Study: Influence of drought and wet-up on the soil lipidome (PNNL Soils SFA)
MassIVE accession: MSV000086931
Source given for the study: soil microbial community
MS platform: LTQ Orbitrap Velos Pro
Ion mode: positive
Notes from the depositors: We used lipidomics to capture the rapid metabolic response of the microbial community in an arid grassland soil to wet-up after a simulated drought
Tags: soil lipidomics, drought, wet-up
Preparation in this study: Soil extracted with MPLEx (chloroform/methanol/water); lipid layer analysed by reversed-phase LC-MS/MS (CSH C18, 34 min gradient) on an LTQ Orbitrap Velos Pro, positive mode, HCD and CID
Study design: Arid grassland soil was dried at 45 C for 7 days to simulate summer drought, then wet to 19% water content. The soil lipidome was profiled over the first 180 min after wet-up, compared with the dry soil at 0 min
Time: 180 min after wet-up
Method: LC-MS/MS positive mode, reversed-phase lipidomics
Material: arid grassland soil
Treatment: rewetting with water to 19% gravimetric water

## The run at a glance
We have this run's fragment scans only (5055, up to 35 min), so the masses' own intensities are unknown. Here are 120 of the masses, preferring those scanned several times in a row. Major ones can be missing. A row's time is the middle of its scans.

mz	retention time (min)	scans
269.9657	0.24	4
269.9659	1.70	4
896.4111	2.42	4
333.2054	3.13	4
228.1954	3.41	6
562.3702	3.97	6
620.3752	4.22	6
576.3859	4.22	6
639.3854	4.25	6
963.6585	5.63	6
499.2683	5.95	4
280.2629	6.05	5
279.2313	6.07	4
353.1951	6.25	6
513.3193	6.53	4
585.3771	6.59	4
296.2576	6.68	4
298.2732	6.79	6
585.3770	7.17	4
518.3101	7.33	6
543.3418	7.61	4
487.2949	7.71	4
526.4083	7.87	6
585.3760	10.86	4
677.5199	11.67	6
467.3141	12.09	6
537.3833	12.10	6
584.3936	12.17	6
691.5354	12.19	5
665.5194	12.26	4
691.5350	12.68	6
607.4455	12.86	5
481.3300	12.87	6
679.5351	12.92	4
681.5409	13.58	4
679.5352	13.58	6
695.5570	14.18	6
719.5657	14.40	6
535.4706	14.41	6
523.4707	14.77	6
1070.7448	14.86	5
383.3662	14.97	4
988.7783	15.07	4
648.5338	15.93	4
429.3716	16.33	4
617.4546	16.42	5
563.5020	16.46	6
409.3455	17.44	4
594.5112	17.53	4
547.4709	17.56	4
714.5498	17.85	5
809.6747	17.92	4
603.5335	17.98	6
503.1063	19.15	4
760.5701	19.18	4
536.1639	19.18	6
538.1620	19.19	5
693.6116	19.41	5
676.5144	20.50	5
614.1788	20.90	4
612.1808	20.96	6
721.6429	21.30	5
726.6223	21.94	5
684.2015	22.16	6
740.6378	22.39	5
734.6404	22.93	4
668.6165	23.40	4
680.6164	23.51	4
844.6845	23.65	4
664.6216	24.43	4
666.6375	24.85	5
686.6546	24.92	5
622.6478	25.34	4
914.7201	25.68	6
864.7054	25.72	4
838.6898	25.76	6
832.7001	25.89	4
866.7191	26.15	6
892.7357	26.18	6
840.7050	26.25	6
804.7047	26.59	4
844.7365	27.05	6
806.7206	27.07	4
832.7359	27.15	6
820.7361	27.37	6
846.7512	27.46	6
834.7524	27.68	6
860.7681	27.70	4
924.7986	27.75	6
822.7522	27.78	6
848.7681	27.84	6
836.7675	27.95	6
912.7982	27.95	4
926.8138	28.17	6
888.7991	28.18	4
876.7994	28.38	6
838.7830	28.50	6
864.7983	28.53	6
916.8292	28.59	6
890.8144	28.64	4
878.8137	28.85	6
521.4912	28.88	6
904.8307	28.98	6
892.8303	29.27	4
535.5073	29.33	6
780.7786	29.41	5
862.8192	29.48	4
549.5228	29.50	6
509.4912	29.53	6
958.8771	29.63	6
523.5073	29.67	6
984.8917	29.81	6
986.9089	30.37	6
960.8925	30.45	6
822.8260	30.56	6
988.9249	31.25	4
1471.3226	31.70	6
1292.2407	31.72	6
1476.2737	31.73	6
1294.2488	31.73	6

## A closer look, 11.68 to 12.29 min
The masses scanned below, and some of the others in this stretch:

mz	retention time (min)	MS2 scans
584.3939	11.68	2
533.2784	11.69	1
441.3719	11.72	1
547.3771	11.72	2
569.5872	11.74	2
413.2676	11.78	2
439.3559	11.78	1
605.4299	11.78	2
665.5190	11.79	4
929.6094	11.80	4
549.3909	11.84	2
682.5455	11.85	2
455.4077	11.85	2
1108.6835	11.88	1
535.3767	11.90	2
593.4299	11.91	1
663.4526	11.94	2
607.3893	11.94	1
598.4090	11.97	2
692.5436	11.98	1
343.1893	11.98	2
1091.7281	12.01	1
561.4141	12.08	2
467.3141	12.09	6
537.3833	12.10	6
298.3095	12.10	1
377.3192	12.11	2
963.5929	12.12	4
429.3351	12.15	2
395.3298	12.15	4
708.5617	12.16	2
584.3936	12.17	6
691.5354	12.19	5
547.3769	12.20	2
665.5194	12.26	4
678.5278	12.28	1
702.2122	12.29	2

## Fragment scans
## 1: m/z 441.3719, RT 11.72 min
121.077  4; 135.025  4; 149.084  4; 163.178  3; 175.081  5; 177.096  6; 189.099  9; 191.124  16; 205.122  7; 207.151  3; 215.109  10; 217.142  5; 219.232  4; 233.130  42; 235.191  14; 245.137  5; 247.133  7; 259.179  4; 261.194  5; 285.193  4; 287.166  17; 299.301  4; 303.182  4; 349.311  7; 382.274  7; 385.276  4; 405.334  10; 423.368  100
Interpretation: Ion formula probably C30H49O2+.

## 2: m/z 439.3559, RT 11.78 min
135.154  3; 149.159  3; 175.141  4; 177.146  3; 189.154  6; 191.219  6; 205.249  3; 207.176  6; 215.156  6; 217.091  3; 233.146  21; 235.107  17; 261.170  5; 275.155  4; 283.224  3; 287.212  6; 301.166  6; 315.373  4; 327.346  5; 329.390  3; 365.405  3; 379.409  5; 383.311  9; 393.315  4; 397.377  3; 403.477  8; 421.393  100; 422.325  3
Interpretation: Ion formula probably C30H47O2+. This scan alone may not settle the call. Much of the strong signal is not assigned to this ion.

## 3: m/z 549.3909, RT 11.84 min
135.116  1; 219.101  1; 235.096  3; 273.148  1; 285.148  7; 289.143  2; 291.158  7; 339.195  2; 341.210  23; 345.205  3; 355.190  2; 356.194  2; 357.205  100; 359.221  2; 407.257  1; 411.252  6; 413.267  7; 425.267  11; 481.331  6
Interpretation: Ion formula probably C36H53O4+. Class: Prenol lipids.
Annotated peaks:
- 285.148: C18H21O3+
- 291.158: C17H23O4+
- 341.210: C22H29O3+
- 357.205: C22H29O4+
- 411.252: C26H35O4+
- 413.267: C26H37O4+
- 425.267: C27H37O4+
- 481.331: C31H45O4+ (loss of C5H8)

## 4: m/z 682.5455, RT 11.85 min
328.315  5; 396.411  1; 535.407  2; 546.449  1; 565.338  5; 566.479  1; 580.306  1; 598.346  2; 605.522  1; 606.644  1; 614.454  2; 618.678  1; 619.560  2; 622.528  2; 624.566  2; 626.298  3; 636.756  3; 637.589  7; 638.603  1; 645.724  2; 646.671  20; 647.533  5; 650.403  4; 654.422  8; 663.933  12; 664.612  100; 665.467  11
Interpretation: Ion formula probably C37H72N5O6+. Another ion of the same compound would help confirm this. Much of the strong signal is not assigned to this ion.

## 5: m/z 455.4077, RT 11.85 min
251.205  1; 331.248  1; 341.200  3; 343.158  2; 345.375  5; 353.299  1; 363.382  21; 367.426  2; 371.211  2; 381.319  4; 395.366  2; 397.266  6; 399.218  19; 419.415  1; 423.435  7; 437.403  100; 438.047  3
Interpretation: Ion formula probably C28H55O4+. This scan alone may not settle the call.

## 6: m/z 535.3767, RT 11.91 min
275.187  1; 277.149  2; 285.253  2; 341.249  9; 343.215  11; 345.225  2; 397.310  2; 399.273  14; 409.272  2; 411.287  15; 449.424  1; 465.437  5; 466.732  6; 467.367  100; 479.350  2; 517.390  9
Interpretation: Ion formula probably C35H51O4+. This scan alone may not settle the call.

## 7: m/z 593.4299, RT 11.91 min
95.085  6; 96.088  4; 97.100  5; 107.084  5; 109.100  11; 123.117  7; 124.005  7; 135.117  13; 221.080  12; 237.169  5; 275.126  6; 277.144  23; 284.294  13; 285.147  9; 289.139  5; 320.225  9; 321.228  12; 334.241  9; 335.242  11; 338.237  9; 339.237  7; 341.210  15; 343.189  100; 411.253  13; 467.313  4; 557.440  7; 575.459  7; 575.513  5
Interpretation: Low-mass fragments fit 135.117 C10H15+, 123.117 C9H15+, 109.100 C8H13+, 95.085 C7H11+. No formula scored well. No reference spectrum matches.

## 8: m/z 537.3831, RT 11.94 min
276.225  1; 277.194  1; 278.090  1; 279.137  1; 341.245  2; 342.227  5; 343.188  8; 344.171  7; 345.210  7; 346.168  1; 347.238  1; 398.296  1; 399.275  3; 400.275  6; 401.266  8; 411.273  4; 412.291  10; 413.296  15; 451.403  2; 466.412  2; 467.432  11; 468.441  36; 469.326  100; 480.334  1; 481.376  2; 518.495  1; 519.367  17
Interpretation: Ion formula probably C35H51O4+. What was isolated is the M+2 isotope of that ion.

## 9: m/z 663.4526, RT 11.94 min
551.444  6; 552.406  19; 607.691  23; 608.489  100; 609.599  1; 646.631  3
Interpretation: Composition C42H64O4P+; not identified further. This scan alone may not settle the call. Much of the strong signal is not assigned to this ion.

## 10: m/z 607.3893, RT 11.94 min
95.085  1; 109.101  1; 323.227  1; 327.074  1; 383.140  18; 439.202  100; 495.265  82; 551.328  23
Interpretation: Likely formula C38H55O4P ([M+H]+, ion C38H56O4P+). Class: Organic phosphoric acids and derivatives.
Annotated peaks:
- 383.140: C22H24O4P+
- 439.202: C26H32O4P+
- 495.265: C30H40O4P+
- 551.328: C34H48O4P+ (loss of C4H8)
Possible structures for C38H55O4P [M+H]+ (probability):
- CC(C)(C)c1ccc(OP(=O)(Oc2ccc(C(C)(C)C)cc2C(C)(C)C)Oc2ccc(C(C)(C)C)cc2C(C)(C)C)cc1 (in silico), p=0.16
- (2-tert-butylphenyl) bis(2,4-ditert-butylphenyl) phosphate, CC(C)(C)c1ccc(OP(=O)(Oc2ccccc2C(C)(C)C)Oc2ccc(C(C)(C)C)cc2C(C)(C)C)c(C(C)(C)C)c1, p=0.04
- none of these, p=0.80

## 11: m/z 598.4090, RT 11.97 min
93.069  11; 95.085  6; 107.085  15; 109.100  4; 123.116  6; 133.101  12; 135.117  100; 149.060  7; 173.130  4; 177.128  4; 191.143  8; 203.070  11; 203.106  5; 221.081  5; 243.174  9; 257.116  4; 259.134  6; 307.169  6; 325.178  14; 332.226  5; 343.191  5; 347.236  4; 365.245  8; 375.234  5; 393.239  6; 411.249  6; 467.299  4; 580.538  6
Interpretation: Low-mass fragments fit 135.117 C10H15+, 133.101 C10H13+, 123.116 C9H15+, 107.085 C8H11+, 95.085 C7H11+, 93.069 C7H9+. No formula scored well. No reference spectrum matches.

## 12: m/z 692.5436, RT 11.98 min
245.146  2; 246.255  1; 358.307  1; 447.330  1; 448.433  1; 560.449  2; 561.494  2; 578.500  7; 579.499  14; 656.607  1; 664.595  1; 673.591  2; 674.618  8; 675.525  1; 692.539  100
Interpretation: Likely inorganic or metal-containing ion.

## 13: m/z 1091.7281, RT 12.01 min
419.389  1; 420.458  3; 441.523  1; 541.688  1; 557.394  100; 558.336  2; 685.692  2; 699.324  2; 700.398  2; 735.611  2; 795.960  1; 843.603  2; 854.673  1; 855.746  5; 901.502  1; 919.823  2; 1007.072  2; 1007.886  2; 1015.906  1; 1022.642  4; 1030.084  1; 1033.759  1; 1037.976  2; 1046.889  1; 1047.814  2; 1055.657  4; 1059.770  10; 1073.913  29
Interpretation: Ion formula probably C70H100NaO8+. Another ion of the same compound would help confirm this.

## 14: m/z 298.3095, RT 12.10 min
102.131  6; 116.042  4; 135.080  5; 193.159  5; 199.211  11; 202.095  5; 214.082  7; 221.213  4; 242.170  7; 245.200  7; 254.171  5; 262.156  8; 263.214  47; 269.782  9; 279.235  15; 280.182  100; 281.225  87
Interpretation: Ion formula probably C19H40NO+.

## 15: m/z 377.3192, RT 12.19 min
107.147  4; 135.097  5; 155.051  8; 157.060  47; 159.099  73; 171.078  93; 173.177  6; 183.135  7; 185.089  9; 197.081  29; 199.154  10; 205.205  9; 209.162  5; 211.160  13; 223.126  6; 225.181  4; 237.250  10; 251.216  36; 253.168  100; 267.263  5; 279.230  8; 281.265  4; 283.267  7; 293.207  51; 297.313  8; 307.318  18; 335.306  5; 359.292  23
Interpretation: Composition C28H41+; not identified further. This scan alone may not settle the call. Much of the strong signal is not assigned to this ion.

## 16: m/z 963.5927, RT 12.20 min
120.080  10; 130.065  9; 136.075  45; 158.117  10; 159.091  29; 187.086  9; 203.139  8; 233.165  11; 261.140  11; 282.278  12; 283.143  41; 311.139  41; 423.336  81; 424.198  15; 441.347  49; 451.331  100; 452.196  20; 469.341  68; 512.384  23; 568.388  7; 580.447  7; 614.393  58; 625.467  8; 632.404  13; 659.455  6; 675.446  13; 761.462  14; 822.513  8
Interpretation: Low-mass fragments fit 159.091 C10H11N2+, 158.117 C8H16NO2+, 136.075 C8H10NO+, 130.065 C9H8N+, 120.080 C8H10N+. No formula scored well. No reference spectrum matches.

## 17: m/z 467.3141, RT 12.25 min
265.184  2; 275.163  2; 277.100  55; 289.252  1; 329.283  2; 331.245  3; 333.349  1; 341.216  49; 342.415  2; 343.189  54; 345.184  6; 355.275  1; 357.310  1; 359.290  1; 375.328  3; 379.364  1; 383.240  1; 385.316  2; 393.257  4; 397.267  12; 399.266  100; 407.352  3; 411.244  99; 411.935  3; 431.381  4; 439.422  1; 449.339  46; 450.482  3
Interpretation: Ion formula probably C30H43O4+. Possibly formed in the source. Much of the strong signal is not assigned to this ion.

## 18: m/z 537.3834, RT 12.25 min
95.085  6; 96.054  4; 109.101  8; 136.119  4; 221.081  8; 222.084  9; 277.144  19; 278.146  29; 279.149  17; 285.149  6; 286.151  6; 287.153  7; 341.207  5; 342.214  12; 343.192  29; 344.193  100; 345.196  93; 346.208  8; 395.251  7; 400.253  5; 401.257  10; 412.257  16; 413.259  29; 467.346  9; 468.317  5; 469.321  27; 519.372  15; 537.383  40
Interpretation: Ion formula probably C35H51O4+. What was isolated is the M+2 isotope of that ion.

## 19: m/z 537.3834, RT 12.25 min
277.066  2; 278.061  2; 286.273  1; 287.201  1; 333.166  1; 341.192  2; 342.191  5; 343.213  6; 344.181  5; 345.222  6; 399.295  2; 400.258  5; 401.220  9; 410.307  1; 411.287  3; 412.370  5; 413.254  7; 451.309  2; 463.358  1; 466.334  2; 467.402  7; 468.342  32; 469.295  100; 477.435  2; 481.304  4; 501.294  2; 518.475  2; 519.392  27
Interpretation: Ion formula probably C35H51O4+. What was isolated is the M+2 isotope of that ion.

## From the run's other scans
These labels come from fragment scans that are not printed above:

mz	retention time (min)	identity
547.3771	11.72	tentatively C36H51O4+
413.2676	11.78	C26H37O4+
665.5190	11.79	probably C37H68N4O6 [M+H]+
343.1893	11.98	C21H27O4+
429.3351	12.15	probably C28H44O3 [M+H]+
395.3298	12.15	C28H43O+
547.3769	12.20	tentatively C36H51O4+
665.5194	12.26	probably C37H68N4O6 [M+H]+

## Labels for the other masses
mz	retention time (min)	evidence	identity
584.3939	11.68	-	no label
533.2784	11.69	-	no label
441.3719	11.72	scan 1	tentatively C30H49O2+
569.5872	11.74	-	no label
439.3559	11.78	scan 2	tentatively C30H47O2+ (the spectrum may be mixed)
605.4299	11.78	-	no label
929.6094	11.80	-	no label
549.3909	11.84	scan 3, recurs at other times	tentatively C36H53O4+ (perhaps background, or a peak's tail)
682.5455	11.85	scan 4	tentatively C37H72N5O6+ (the spectrum may be mixed)
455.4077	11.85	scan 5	tentatively C28H55O4+
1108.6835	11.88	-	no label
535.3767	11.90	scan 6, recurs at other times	tentatively C35H51O4+ (perhaps background, or a peak's tail)
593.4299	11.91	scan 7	no label
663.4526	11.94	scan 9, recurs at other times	probably C42H64O4P+ (the spectrum may be mixed) (perhaps background, or a peak's tail)
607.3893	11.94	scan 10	probably C38H55O4P [M+H]+
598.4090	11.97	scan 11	no label
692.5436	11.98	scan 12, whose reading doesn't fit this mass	no label
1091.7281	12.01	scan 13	tentatively C70H100NaO8+
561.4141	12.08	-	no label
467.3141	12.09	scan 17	tentatively C30H43O4+ (the spectrum may be mixed)
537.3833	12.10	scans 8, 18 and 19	perhaps an isotope peak of C35H51O4+
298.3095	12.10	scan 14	tentatively C19H40NO+
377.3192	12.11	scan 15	probably C28H41+ (the spectrum may be mixed)
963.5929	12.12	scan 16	no label
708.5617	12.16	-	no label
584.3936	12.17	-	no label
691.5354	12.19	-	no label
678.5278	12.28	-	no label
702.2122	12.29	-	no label